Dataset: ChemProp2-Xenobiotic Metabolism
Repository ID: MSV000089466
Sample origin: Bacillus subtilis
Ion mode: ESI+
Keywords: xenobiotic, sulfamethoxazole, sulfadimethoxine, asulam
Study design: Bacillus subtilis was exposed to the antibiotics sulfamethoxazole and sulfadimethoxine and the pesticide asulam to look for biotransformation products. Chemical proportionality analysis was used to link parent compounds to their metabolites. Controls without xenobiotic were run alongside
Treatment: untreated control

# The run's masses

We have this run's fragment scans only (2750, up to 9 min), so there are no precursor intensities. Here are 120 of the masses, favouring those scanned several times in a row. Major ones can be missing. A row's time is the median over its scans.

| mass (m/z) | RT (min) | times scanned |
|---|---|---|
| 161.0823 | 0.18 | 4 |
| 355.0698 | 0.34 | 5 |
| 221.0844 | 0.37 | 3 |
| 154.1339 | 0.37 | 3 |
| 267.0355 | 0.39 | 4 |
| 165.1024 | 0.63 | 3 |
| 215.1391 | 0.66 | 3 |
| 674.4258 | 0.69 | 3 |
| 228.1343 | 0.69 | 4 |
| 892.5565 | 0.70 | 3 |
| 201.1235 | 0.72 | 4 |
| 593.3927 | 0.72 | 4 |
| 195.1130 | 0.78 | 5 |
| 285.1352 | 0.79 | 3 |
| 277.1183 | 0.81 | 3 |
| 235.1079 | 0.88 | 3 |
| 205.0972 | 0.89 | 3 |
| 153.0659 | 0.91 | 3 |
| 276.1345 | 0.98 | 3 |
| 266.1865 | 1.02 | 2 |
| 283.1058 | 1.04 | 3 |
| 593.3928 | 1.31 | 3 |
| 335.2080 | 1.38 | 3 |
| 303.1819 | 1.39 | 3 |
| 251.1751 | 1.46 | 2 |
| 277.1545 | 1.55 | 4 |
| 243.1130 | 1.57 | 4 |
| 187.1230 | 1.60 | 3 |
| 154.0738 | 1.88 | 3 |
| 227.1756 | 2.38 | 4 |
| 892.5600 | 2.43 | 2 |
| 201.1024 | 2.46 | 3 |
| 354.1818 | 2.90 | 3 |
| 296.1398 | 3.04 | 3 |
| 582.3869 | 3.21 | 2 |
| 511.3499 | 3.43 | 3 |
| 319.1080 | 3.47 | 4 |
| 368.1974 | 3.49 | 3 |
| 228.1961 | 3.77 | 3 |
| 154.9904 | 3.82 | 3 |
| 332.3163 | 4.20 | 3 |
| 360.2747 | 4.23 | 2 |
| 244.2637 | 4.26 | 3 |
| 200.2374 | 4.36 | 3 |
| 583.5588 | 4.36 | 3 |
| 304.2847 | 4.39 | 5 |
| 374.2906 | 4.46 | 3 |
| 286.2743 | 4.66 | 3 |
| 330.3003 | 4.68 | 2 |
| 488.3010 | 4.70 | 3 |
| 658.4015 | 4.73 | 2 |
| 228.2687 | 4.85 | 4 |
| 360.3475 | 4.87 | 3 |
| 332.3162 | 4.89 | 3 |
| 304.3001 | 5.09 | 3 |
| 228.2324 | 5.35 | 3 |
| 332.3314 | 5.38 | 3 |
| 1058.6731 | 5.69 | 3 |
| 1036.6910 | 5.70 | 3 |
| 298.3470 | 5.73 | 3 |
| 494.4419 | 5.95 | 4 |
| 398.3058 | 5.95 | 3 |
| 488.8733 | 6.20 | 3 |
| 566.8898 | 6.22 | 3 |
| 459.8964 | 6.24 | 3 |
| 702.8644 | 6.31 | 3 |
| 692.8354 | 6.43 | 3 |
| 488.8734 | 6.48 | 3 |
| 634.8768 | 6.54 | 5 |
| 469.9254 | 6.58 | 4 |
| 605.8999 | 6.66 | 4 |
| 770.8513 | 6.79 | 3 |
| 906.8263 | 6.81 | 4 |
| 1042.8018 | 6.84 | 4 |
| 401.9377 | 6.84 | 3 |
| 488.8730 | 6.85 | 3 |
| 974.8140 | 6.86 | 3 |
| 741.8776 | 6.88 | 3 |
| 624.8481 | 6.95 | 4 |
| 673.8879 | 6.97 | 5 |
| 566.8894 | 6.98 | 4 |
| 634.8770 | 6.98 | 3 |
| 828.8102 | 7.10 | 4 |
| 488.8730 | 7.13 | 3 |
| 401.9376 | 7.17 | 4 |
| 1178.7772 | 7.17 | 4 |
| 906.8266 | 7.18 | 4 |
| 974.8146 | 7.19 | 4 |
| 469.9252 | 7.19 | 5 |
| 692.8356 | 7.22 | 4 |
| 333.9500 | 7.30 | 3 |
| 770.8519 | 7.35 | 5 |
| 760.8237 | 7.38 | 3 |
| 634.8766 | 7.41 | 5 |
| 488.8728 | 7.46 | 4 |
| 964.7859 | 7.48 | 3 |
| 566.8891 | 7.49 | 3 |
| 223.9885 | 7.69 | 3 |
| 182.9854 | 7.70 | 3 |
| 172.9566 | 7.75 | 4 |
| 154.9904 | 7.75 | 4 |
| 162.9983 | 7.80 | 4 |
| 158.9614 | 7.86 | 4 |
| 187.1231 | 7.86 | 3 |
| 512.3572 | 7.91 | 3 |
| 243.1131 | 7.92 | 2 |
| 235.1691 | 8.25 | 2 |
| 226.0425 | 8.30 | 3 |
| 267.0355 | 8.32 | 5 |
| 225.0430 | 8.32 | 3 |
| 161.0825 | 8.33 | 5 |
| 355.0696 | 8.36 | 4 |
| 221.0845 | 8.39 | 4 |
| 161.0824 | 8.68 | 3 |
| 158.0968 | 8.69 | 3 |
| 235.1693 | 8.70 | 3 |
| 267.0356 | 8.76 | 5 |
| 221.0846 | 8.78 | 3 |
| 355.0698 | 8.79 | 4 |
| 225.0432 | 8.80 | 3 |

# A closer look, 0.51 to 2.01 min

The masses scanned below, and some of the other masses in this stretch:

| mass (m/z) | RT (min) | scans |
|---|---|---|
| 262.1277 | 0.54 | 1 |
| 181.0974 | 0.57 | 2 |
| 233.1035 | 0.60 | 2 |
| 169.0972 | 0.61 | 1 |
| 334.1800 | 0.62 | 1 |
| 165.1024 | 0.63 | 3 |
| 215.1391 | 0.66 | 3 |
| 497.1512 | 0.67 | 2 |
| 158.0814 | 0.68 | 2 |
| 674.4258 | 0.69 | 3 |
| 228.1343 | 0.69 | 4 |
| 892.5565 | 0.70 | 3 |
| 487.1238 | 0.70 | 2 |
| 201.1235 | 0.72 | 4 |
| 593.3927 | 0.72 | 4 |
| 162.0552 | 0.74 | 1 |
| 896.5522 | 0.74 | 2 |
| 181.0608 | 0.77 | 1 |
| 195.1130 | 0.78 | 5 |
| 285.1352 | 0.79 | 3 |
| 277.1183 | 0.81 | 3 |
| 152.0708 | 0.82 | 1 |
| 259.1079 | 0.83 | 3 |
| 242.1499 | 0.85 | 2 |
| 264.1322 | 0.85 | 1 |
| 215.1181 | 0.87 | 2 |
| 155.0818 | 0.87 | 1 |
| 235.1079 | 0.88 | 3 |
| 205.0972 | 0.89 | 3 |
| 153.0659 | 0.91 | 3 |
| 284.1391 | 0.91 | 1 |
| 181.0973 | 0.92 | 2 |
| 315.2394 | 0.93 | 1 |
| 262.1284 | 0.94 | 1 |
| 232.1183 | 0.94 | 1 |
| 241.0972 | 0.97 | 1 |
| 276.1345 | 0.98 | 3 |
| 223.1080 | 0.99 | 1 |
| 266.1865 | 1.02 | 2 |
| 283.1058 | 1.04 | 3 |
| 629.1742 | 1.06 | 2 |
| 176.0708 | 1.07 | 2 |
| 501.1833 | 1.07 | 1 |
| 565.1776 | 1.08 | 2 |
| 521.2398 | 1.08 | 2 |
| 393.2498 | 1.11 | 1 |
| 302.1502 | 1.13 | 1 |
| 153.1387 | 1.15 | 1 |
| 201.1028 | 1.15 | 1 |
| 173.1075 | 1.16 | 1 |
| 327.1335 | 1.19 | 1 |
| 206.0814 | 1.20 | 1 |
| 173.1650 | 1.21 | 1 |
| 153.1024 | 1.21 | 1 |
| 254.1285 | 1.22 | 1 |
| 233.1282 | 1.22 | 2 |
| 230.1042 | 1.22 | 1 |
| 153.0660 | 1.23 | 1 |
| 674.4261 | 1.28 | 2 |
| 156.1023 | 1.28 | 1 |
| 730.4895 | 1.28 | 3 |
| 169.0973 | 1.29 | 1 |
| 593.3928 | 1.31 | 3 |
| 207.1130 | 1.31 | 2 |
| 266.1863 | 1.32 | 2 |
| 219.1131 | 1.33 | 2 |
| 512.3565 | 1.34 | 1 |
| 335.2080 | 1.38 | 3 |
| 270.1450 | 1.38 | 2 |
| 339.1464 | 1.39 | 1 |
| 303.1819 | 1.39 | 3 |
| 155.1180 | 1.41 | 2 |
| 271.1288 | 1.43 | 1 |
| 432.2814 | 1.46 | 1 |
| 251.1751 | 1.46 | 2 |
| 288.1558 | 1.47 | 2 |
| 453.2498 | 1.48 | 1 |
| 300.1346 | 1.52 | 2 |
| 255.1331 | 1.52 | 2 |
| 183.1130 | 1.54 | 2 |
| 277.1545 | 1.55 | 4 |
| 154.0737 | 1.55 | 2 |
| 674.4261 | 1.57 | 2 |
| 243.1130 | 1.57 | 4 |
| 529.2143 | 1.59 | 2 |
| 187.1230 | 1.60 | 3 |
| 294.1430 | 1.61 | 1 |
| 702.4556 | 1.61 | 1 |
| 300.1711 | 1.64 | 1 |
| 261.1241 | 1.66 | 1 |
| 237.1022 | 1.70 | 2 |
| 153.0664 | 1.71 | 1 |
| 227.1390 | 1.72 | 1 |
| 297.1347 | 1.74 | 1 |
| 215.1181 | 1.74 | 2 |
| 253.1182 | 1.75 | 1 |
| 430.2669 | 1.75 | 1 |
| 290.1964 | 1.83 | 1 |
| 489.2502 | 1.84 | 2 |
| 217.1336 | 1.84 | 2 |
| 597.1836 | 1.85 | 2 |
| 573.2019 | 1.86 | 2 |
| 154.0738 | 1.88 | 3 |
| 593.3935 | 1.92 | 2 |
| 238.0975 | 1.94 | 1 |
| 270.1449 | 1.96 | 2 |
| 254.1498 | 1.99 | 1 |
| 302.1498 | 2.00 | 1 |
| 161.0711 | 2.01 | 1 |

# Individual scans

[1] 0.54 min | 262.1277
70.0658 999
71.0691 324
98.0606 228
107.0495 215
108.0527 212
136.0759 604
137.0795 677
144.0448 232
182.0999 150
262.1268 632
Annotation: Tentatively cyclo(tyrosyl-prolyl), O=C1NC(Cc2ccc(O)cc2)C(=O)N2CCCC12 or a related isomer (C14H16N2O3, [M+H]+). The selected precursor is its M+1 isotope peak. Estimated probability 0.67.

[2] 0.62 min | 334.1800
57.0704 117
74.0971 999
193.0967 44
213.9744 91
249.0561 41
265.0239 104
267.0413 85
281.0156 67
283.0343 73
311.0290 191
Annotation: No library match. Candidate ion formulas, none certain: C22H24NO2+, score 0.26. Fragments with one fitting formula: 74.0971 C4H12N+, 57.0704 C4H9+.

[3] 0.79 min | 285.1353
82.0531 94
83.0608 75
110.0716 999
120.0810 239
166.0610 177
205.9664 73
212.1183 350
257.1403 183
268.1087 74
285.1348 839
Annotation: [M+H]+ of C15H16N4O2; probably CYCLO(-HIS-PHE), O=C1NC(Cc2cnc[nH]2)C(=O)NC1Cc1ccccc1 or a near isomer. Estimated probability 0.71. Class: Carboxylic acids and derivatives.
Fragment ions: m/z 83.0608 C4H7N2+; m/z 110.0716 C5H8N3+ (C10H9NO2 lost); m/z 120.0810 C8H10N+ (C7H7N3O2 lost); m/z 166.0610 C7H8N3O2+ (C8H9N lost); m/z 212.1183 C13H14N3+ (C2H3NO2 lost); m/z 257.1403 C14H17N4O+ (CO lost); m/z 268.1087 C15H14N3O2+ (NH3 lost); m/z 285.1348 C15H17N4O2+ (precursor)

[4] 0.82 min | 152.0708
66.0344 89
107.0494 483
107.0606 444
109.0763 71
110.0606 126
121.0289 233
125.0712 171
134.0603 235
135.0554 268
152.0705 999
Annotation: Likely formula C8H9NO2 ([M+H]+, ion C8H10NO2+). Estimated probability 0.74.
Fragment ions: m/z 66.0344 C4H4N+ (C4H6O2 lost); m/z 107.0494 C7H7O+ (CH3NO lost); m/z 110.0606 C6H8NO+ (C2H2O lost); m/z 121.0289 C7H5O2+ (CH5N lost); m/z 134.0603 C8H8NO+ (H2O lost); m/z 152.0705 C8H10NO2+ (precursor)

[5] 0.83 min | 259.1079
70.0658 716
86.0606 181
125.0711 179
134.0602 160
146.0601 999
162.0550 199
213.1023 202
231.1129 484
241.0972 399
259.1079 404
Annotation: Likely formula C14H14N2O3 ([M+H]+, ion C14H15N2O3+). Estimated probability 0.81.
Fragment ions: m/z 70.0658 C4H8N+ (C10H7NO3 lost); m/z 86.0606 C4H8NO+ (C10H7NO2 lost); m/z 125.0711 C6H9N2O+ (C8H6O2 lost); m/z 134.0602 C8H8NO+ (C6H7NO2 lost); m/z 146.0601 C9H8NO+ (C5H7NO2 lost); m/z 162.0550 C9H8NO2+ (C5H7NO lost); m/z 213.1023 C13H13N2O+ (CH2O2 lost); m/z 231.1129 C13H15N2O2+ (CO lost); m/z 241.0972 C14H13N2O2+ (H2O lost); m/z 259.1079 C14H15N2O3+ (precursor)
Possible structures for C14H14N2O3 [M+H]+ (probability): O=C1NC(=Cc2ccc(O)cc2)C(=O)N2CCCC12 (in silico), p=0.13; O=C1C(=Cc2ccccc2)NC(=O)C2(O)CCCN12, p=0.03; other, p=0.84

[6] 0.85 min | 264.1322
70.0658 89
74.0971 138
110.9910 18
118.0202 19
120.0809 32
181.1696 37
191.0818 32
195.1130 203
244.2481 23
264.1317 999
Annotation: Tentatively CC(C)CC1NC(=O)C(CCC(N)=O)NC1=O or a related isomer (C11H19N3O3, [M+Na]+). Estimated probability 0.59. Class: Carboxylic acids and derivatives. This ion alone may not settle the call.
Fragment ions: m/z 70.0658 C4H8N+ (C7H11N2NaO3 lost); m/z 74.0971 C4H12N+ (C7H7N2NaO3 lost); m/z 120.0809 C8H10N+ (C3H9N2NaO3 lost); m/z 191.0818 C10H11N2O2+; m/z 195.1130 C10H15N2O2+ (CH4NNaO lost); m/z 264.1317 C11H19N3NaO3+ (precursor)

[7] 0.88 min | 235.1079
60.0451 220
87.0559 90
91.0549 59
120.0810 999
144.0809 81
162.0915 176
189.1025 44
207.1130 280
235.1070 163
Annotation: Tentatively CYCLO(-PHE-SER), O=C1NC(Cc2ccccc2)C(=O)NC1CO or a related isomer (C12H14N2O3, [M+H]+). Estimated probability 0.63. Class: Carboxylic acids and derivatives.
Fragment ions: m/z 60.0451 C2H6NO+ (C10H9NO2 lost); m/z 87.0559 C3H7N2O+ (C9H8O2 lost); m/z 91.0549 C7H7+ (C5H8N2O3 lost); m/z 120.0810 C8H10N+ (C4H5NO3 lost); m/z 144.0809 C10H10N+ (C2H5NO3 lost); m/z 162.0915 C10H12NO+ (C2H3NO2 lost); m/z 189.1025 C11H13N2O+ (CH2O2 lost); m/z 207.1130 C11H15N2O2+ (CO lost); m/z 235.1070 C12H15N2O3+ (precursor)

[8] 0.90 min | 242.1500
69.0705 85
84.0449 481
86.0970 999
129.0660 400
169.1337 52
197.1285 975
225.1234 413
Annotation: Elutes with scan 6, and the two masses fit one molecule, C11H19N3O3, as [M+Na]+ there and [M+H]+ here. Tentatively CC(C)CC1NC(=O)C(CCC(N)=O)NC1=O or a related isomer (C11H19N3O3, [M+H]+). Estimated probability 0.64. Class: Carboxylic acids and derivatives.
Fragment ions: m/z 69.0705 C5H9+ (C6H11N3O3 lost); m/z 84.0449 C4H6NO+ (C7H14N2O2 lost); m/z 86.0970 C5H12N+ (C6H8N2O3 lost); m/z 129.0660 C5H9N2O2+ (C6H11NO lost); m/z 169.1337 C9H17N2O+ (C2H3NO2 lost); m/z 197.1285 C10H17N2O2+ (CH3NO lost); m/z 225.1234 C11H17N2O3+ (NH3 lost)

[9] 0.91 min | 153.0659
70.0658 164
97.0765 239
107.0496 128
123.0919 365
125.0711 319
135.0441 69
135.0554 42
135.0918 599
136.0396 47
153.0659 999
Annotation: Composition C7H9N2O2+; not identified further.

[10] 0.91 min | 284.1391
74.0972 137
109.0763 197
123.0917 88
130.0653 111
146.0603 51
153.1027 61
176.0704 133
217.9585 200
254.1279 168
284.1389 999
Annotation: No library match. No formula scored well. Precursor loses CH2O to 254.1279. Fragments with one fitting formula: 153.1027 C8H13N2O+, 130.0653 C9H8N+, 123.0917 C7H11N2+, 109.0763 C6H9N2+. Often a marker: 130.0653 (indole methylene); isomers are possible.

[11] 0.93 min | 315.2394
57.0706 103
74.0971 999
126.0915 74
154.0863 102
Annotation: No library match. Candidate ion formulas, none certain: C15H31N4O3+, score 0.57. The first would be C15H30N4O3 as [M+H]+. Assuming C15H31N4O3+: peaks explained: 154.0863 C8H12NO2+, 126.0915 C7H12NO+, 74.0971 C4H12N+, 57.0706 C4H9+.

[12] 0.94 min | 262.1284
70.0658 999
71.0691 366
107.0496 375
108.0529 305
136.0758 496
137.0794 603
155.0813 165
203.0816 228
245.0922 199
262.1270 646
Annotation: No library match. No formula scored well. Fragments with one fitting formula: 107.0496 C7H7O+.

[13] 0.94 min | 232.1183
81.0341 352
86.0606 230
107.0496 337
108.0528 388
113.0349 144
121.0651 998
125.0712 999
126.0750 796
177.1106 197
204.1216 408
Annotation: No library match. No formula scored well. Precursor loses C6H10O4 to 86.0606. Fragments with one fitting formula: 125.0712 C6H9N2O+, 86.0606 C4H8NO+, 81.0341 C5H5O+.

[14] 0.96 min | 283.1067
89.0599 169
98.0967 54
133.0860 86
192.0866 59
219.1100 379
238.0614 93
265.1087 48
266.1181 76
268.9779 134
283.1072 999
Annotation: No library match. No formula scored well. Fragments with one fitting formula: 133.0860 C6H13O3+, 98.0967 C6H12N+, 89.0599 C4H9O2+. Often a marker: 133.0860 (polyethylene glycol unit), 89.0599 (polyethylene glycol unit); isomers are possible.

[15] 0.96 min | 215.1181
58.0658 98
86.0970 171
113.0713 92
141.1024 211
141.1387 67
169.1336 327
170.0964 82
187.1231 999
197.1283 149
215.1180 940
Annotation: Composition C13H15N2O+; not identified further. This scan alone may not settle the call. Estimated probability 0.97.
Fragment ions: m/z 58.0658 C3H8N+ (C10H7NO lost); m/z 113.0713 C5H9N2O+ (C8H6 lost); m/z 170.0964 C12H12N+ (CH3NO lost); m/z 187.1231 C12H15N2+ (CO lost); m/z 215.1180 C13H15N2O+ (precursor)

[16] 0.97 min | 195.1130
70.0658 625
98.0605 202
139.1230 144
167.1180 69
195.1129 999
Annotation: Tentatively O=C1C2CCCN2C(=O)C2CCCN12 or a related isomer (C10H14N2O2, [M+H]+). Estimated probability 0.52.
Fragment ions: m/z 70.0658 C4H8N+ (C6H7NO2 lost); m/z 98.0605 C5H8NO+ (C5H7NO lost); m/z 139.1230 C8H15N2+ (C2O2 lost); m/z 167.1180 C9H15N2O+ (CO lost); m/z 195.1129 C10H15N2O2+ (precursor)
Possible structures for C10H14N2O2 [M+H]+ (probability): O=C1C2CCCN2C(=O)C2CCCN12, p=0.44; other, p=0.56

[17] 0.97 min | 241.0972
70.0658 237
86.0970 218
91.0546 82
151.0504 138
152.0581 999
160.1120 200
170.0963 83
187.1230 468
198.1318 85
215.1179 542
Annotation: Composition C14H13N2O2+; not identified further. This ion alone may not settle the call.

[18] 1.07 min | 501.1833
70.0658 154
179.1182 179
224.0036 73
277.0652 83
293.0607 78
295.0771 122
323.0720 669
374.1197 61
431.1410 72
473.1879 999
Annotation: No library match. Candidate ion formulas, none certain: C20H29N4O11+, score 0.24. Precursor loses CO to 473.1879.

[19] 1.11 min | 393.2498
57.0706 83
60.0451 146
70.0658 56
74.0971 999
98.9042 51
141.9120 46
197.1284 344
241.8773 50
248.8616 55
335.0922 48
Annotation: Tentative composition C20H33N4O4+. This ion alone may not settle the call. Estimated probability 0.62.
Fragment ions: m/z 57.0706 C4H9+; m/z 60.0451 C2H6NO+; m/z 70.0658 C4H8N+; m/z 74.0971 C4H12N+; m/z 197.1284 C10H17N2O2+ (C10H16N2O2 lost)

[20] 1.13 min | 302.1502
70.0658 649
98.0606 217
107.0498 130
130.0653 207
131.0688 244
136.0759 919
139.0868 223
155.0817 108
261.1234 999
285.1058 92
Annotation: Tentative composition C16H20N3O3+. Estimated probability 0.51.
Fragment ions: m/z 70.0658 C4H8N+; m/z 98.0606 C5H8NO+; m/z 107.0498 C7H7O+ (C9H13N3O2 lost); m/z 130.0653 C9H8N+ (C7H12N2O3 lost); m/z 136.0759 C8H10NO+ (C8H10N2O2 lost); m/z 139.0868 C7H11N2O+ (C9H9NO2 lost); m/z 155.0817 C7H11N2O2+ (C9H9NO lost); m/z 261.1234 C14H17N2O3+ (C2H3N lost)

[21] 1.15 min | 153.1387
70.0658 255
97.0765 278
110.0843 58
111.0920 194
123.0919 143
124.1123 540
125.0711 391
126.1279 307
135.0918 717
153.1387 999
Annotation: Composition C9H17N2+; not identified further. Estimated probability 0.98.
Fragment ions: m/z 70.0658 C4H8N+ (C5H9N lost); m/z 97.0765 C5H9N2+ (C4H8 lost); m/z 111.0920 C6H11N2+ (C3H6 lost); m/z 123.0919 C7H11N2+ (C2H6 lost); m/z 124.1123 C8H14N+ (CH3N lost); m/z 126.1279 C8H16N+ (HCN lost); m/z 153.1387 C9H17N2+ (precursor)

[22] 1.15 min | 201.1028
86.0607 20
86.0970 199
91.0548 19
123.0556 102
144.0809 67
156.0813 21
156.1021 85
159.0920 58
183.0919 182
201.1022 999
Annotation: Composition C12H13N2O+; not identified further. Estimated probability 0.99.
Fragment ions: m/z 86.0607 C4H8NO+ (C8H5N lost); m/z 91.0548 C7H7+ (C5H6N2O lost); m/z 123.0556 C6H7N2O+ (C6H6 lost); m/z 144.0809 C10H10N+ (C2H3NO lost); m/z 156.0813 C11H10N+ (CH3NO lost); m/z 159.0920 C10H11N2+ (C2H2O lost); m/z 183.0919 C12H11N2+ (H2O lost); m/z 201.1022 C12H13N2O+ (precursor)

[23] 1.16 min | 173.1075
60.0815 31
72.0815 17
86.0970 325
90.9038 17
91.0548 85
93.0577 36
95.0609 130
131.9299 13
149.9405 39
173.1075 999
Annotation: Composition C11H13N2+; not identified further.

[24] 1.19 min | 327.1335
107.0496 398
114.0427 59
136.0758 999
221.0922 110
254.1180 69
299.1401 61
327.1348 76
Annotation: [M+H]+ of C18H18N2O4; probably O=C1NC(Cc2ccc(O)cc2)C(=O)NC1Cc1ccc(O)cc1 or a near isomer. Estimated probability 0.79. Class: Carboxylic acids and derivatives.
Fragment ions: m/z 107.0496 C7H7O+; m/z 136.0758 C8H10NO+ (C10H9NO3 lost); m/z 221.0922 C11H13N2O3+ (C7H6O lost); m/z 254.1180 C16H16NO2+ (C2H3NO2 lost); m/z 299.1401 C17H19N2O3+ (CO lost); m/z 327.1348 C18H19N2O4+ (precursor)

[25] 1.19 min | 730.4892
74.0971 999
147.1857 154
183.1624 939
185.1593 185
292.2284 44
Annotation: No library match. Candidate ion formulas, none certain: C42H68NO9+, score 0.62. The first would be C42H67NO9 as [M+H]+. Assuming C42H68NO9+: assigned ions: 292.2284 C18H30NO2+, 74.0971 C4H12N+.

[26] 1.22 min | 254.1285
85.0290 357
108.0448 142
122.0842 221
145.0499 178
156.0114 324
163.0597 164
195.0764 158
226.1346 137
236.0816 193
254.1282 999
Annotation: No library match. No formula scored well. Precursor loses CO to 226.1346. Fragments with one fitting formula: 108.0448 C6H6NO+.

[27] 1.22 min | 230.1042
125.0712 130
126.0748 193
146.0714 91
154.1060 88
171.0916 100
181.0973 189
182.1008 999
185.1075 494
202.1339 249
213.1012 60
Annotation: Composition C10H17N2O2S+; not identified further. The selected precursor is its M+1 isotope peak.

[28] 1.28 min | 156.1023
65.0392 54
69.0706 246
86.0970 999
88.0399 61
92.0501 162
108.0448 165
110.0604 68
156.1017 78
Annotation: Likely formula C8H13NO2 ([M+H]+, ion C8H14NO2+). Estimated probability 0.86.
Fragment ions: m/z 65.0392 C5H5+ (C3H9NO2 lost); m/z 69.0706 C5H9+ (C3H5NO2 lost); m/z 86.0970 C5H12N+ (C3H2O2 lost); m/z 88.0399 C3H6NO2+ (C5H8 lost); m/z 92.0501 C6H6N+; m/z 108.0448 C6H6NO+; m/z 110.0604 C6H8NO+ (C2H6O lost); m/z 156.1017 C8H14NO2+ (precursor)

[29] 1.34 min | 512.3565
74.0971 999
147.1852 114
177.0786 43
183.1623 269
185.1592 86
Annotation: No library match. Candidate ion formulas, none certain: C26H51NNaO7+, score 0.15. Fragments with one fitting formula: 74.0971 C4H12N+.

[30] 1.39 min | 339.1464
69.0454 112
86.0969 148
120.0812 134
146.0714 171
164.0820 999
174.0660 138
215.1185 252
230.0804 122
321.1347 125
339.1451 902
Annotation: Tentative composition C18H19N4O3+. Estimated probability 0.81.
Fragment ions: m/z 69.0454 C3H5N2+; m/z 86.0969 C5H12N+; m/z 120.0812 C8H10N+; m/z 146.0714 C8H8N3+ (C10H11NO3 lost); m/z 164.0820 C8H10N3O+ (C10H9NO2 lost); m/z 174.0660 C9H8N3O+ (C9H11NO2 lost); m/z 215.1185 C13H15N2O+ (C5H4N2O2 lost); m/z 230.0804 C11H10N4O2+•; m/z 321.1347 C18H17N4O2+ (H2O lost); m/z 339.1451 C18H19N4O3+ (precursor)

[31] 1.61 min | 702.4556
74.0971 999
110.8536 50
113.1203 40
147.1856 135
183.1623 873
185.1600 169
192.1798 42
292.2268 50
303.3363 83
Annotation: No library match. Candidate ion formulas, none certain: C38H65NNaO9+, score 0.11. Fragments with one fitting formula: 74.0971 C4H12N+.

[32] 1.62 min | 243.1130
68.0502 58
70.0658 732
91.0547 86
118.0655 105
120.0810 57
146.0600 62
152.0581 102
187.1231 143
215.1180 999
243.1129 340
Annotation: Likely formula C14H14N2O2 ([M+H]+, ion C14H15N2O2+). Estimated probability 0.81.
Fragment ions: m/z 68.0502 C4H6N+ (C10H9NO2 lost); m/z 70.0658 C4H8N+ (C10H7NO2 lost); m/z 91.0547 C7H7+ (C7H8N2O2 lost); m/z 118.0655 C8H8N+ (C6H7NO2 lost); m/z 120.0810 C8H10N+ (C6H5NO2 lost); m/z 146.0600 C9H8NO+ (C5H7NO lost); m/z 152.0581 C7H8N2O2+•; m/z 187.1231 C12H15N2+ (C2O2 lost); m/z 215.1180 C13H15N2O+ (CO lost); m/z 243.1129 C14H15N2O2+ (precursor)
Possible structures (probability): O=C1NC(=Cc2ccccc2)C(=O)N2CCCC12 as [M+H]+, p=0.28; O=C1NC(C(O)c2ccccc2)C(=O)N2CCCC12 as [M+H-H2O]+, p=0.04; other, p=0.68

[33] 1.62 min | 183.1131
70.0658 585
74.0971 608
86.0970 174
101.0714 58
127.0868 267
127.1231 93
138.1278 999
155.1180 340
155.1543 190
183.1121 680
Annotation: Tentative composition C9H15N2O2+. May be an in-source fragment. Estimated probability 0.59.
Fragment ions: m/z 70.0658 C4H8N+ (C5H7NO2 lost); m/z 74.0971 C4H12N+ (C5H3NO2 lost); m/z 86.0970 C5H12N+ (C4H3NO2 lost); m/z 101.0714 C4H9N2O+ (C5H6O lost); m/z 127.0868 C6H11N2O+ (C3H4O lost); m/z 127.1231 C7H15N2+ (C2O2 lost); m/z 155.1180 C8H15N2O+ (CO lost); m/z 183.1121 C9H15N2O2+ (precursor)

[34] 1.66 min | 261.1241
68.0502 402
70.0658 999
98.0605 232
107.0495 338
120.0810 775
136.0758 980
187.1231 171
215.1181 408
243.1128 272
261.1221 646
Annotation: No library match. No formula scored well. Precursor loses H2O to 243.1128, CH2O2 to 215.1181, C2H2O3 to 187.1231. Fragments with one fitting formula: 136.0758 C8H10NO+, 120.0810 C8H10N+, 107.0495 C7H7O+, 98.0605 C5H8NO+. Often a marker: 136.0758 (tyrosine immonium), 120.0810 (phenylalanine immonium); isomers are possible.

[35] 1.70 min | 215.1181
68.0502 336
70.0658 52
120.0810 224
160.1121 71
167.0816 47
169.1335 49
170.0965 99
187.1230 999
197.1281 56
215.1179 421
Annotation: Tentative composition C13H15N2O+. Estimated probability 0.86.
Fragment ions: m/z 68.0502 C4H6N+ (C9H9NO lost); m/z 70.0658 C4H8N+ (C9H7NO lost); m/z 120.0810 C8H10N+ (C5H5NO lost); m/z 160.1121 C11H14N+ (C2HNO lost); m/z 170.0965 C12H12N+ (CH3NO lost); m/z 187.1230 C12H15N2+ (CO lost); m/z 215.1179 C13H15N2O+ (precursor)

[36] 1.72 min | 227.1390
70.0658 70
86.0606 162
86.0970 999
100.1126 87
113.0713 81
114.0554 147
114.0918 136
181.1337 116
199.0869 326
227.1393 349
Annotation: Likely formula C11H18N2O3 ([M+H]+, ion C11H19N2O3+). Estimated probability 0.81. Class: Carboxylic acids and derivatives.
Fragment ions: m/z 70.0658 C4H8N+ (C7H11NO3 lost); m/z 86.0606 C4H8NO+ (C7H11NO2 lost); m/z 86.0970 C5H12N+ (C6H7NO3 lost); m/z 100.1126 C6H14N+ (C5H5NO3 lost); m/z 113.0713 C5H9N2O+ (C6H10O2 lost); m/z 114.0554 C5H8NO2+ (C6H11NO lost); m/z 114.0918 C6H12NO+ (C5H7NO2 lost); m/z 181.1337 C10H17N2O+ (CH2O2 lost); m/z 227.1393 C11H19N2O3+ (precursor)
Possible structures for C11H18N2O3 [M+H]+ (probability): cyclo(L-Leu-L-4-Hyp), CC(C)CC1NC(=O)C2CC(O)CN2C1=O, p=0.15; CC(C)CC1NC(=O)C2C(O)CCN2C1=O, p=0.11; CCC(C)C1NC(=O)C2CC(O)CN2C1=O, p=0.06; CCC(C)C1NC(=O)C2C(O)CCN2C1=O, p=0.04; CC(C)CC1N=C(O)C2CCC(O)N2C1=O, p=0.03; other, p=0.61

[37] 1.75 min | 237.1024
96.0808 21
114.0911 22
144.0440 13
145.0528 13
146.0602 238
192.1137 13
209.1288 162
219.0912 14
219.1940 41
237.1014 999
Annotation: Likely formula C15H12N2O ([M+H]+, ion C15H13N2O+). Estimated probability 0.74.
Fragment ions: m/z 144.0440 C9H6NO+ (C6H7N lost); m/z 146.0602 C9H8NO+ (C6H5N lost); m/z 219.0912 C15H11N2+ (H2O lost); m/z 237.1014 C15H13N2O+ (precursor)
Possible structures for C15H12N2O [M+H]+ (probability): Cc1nn(-c2ccccc2)c(=O)c2ccccc12, p=0.46; 3-(anilinomethylidene)-1H-indol-2-one, O=C1Nc2ccccc2C1=CNc1ccccc1, p=0.08; other, p=0.46

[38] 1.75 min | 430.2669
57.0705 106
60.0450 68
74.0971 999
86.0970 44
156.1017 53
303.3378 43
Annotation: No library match. No formula scored well. Fragments with one fitting formula: 74.0971 C4H12N+, 60.0450 C2H6NO+.

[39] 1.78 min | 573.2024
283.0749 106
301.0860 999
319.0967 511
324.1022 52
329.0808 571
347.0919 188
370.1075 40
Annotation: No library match. Candidate ion formulas, none certain: C27H33N4O8S+, score 0.18.

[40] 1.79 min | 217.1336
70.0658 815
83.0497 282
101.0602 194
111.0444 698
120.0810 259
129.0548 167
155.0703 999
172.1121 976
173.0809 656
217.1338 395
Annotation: Composition C13H17N2O+; not identified further. May be an in-source fragment.

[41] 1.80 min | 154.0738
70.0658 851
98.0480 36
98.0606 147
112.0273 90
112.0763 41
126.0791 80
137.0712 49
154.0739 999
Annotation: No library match. No formula scored well. Precursor loses C3H6 to 112.0273. Fragments with one fitting formula: 137.0712 C7H9N2O+, 98.0606 C5H8NO+.

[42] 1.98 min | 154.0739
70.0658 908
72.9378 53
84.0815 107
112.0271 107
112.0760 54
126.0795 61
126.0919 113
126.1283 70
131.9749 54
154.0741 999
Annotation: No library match. No formula scored well. Precursor loses C3H6 to 112.0271. Fragments with one fitting formula: 112.0760 C6H10NO+.

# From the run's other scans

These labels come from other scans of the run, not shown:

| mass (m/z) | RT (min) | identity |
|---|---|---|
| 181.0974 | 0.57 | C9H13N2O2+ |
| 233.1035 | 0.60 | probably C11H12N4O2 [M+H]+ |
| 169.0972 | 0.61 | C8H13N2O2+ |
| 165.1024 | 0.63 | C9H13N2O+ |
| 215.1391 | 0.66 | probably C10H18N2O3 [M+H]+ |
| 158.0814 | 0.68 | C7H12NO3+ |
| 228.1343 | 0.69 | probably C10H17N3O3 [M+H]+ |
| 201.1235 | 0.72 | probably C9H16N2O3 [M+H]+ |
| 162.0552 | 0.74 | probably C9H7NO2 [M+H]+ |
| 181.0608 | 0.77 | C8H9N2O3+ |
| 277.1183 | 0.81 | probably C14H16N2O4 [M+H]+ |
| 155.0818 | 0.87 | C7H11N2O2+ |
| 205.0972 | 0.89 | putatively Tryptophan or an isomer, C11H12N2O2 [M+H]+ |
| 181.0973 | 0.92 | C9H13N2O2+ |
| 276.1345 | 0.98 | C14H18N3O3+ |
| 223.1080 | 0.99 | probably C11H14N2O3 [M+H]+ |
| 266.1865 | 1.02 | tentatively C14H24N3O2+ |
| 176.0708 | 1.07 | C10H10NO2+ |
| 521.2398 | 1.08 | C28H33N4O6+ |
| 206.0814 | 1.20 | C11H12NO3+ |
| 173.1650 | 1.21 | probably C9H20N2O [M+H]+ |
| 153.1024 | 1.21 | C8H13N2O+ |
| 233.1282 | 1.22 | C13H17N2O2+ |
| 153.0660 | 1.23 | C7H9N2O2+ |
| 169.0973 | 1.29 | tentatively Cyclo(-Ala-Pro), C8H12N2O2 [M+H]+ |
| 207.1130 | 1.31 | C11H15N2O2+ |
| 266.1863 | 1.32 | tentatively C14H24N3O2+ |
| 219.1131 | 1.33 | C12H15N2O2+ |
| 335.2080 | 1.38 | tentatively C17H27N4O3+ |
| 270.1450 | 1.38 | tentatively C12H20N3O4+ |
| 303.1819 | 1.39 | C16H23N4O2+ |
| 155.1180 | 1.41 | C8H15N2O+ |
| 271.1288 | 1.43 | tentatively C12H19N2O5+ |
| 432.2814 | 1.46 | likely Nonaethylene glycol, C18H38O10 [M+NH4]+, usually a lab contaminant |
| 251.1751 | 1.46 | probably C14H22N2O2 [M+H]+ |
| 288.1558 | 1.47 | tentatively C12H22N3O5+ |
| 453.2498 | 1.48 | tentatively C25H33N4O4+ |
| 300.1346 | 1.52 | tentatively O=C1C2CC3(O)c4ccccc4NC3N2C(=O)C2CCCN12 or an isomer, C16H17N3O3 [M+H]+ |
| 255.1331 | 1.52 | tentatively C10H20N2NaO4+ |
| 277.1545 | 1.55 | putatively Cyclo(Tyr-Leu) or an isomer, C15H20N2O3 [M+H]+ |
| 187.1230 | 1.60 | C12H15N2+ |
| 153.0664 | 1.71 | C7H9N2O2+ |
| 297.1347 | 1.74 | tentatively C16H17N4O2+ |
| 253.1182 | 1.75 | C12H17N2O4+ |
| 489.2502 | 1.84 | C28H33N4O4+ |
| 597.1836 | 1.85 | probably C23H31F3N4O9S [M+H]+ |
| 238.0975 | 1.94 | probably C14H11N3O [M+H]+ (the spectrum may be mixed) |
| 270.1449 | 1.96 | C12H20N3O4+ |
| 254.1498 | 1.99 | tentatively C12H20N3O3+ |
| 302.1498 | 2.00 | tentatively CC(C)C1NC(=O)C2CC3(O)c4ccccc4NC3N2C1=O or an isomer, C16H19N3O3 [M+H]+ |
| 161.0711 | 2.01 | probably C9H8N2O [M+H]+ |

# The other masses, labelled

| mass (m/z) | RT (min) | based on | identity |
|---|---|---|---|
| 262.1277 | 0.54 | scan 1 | perhaps an isotope peak of C14H17N2O3+ |
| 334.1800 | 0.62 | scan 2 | no label |
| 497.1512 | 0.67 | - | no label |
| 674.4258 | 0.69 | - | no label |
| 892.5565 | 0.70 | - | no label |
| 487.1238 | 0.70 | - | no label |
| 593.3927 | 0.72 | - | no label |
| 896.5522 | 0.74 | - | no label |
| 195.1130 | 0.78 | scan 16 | tentatively O=C1C2CCCN2C(=O)C2CCCN12 or an isomer, C10H14N2O2 [M+H]+ |
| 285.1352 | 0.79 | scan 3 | likely CYCLO(-HIS-PHE) or an isomer, C15H16N4O2 [M+H]+ |
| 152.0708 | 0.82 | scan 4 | probably C8H9NO2 [M+H]+ |
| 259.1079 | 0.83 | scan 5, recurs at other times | probably C14H14N2O3 [M+H]+ (perhaps background, or a peak's tail) |
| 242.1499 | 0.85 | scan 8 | tentatively CC(C)CC1NC(=O)C(CCC(N)=O)NC1=O or an isomer, C11H19N3O3 [M+H]+ |
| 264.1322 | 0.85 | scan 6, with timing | probably [M+Na]+ of the molecule that gives 242.1499 (tentatively CC(C)CC1NC(=O)C(CCC(N)=O)NC1=O or an isomer) |
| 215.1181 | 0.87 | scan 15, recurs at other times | probably C13H15N2O+ (perhaps background, or a peak's tail) |
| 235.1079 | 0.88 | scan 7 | tentatively CYCLO(-PHE-SER) or an isomer, C12H14N2O3 [M+H]+ |
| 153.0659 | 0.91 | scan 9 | probably C7H9N2O2+ |
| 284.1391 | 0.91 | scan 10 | no label |
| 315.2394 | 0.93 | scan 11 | no label |
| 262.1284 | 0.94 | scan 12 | no label |
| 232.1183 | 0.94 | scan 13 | no label |
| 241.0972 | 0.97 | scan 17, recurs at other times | probably C14H13N2O2+ (perhaps background, or a peak's tail) |
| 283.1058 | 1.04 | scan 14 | no label |
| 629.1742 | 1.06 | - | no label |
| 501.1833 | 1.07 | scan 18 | no label |
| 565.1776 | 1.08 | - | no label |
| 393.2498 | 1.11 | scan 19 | tentatively C20H33N4O4+ |
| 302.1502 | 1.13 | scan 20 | tentatively C16H20N3O3+ |
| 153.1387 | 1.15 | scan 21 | C9H17N2+ |
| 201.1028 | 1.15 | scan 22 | C12H13N2O+ |
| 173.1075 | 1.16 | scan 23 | probably C11H13N2+ |
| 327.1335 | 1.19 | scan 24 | likely O=C1NC(Cc2ccc(O)cc2)C(=O)NC1Cc1ccc(O)cc1 or an isomer, C18H18N2O4 [M+H]+ |
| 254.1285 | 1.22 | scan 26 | no label |
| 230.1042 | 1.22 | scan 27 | perhaps an isotope peak of C10H17N2O2S+ |
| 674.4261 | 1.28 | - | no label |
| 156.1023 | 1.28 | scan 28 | probably C8H13NO2 [M+H]+ |
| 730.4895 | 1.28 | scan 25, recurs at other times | no label (perhaps background, or a peak's tail) |
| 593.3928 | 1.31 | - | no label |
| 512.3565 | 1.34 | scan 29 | no label |
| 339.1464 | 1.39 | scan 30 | tentatively C18H19N4O3+ |
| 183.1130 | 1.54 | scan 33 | tentatively C9H15N2O2+ |
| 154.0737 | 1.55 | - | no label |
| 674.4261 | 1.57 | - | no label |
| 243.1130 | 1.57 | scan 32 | probably C14H14N2O2 [M+H]+ |
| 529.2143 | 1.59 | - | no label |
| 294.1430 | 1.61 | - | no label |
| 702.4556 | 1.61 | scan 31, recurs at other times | no label (perhaps background, or a peak's tail) |
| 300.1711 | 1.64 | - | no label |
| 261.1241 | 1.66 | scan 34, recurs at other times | no label (perhaps background, or a peak's tail) |
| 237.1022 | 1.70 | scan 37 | probably C15H12N2O [M+H]+ |
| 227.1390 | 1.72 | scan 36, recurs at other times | probably C11H18N2O3 [M+H]+ (perhaps background, or a peak's tail) |
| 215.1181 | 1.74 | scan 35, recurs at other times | tentatively C13H15N2O+ (perhaps background, or a peak's tail) |
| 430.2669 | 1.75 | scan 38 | no label |
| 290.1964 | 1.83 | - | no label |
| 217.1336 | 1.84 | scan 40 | probably C13H17N2O+ |
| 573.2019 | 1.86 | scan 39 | no label |
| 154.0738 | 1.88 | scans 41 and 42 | no label |
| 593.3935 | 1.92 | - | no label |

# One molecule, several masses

- At 0.85 min, 2 masses probably come from one molecule, tentatively CC(C)CC1NC(=O)C(CCC(N)=O)NC1=O or an isomer (C11H19N3O3): 242.1499 [M+H]+ and 264.1322 [M+Na]+.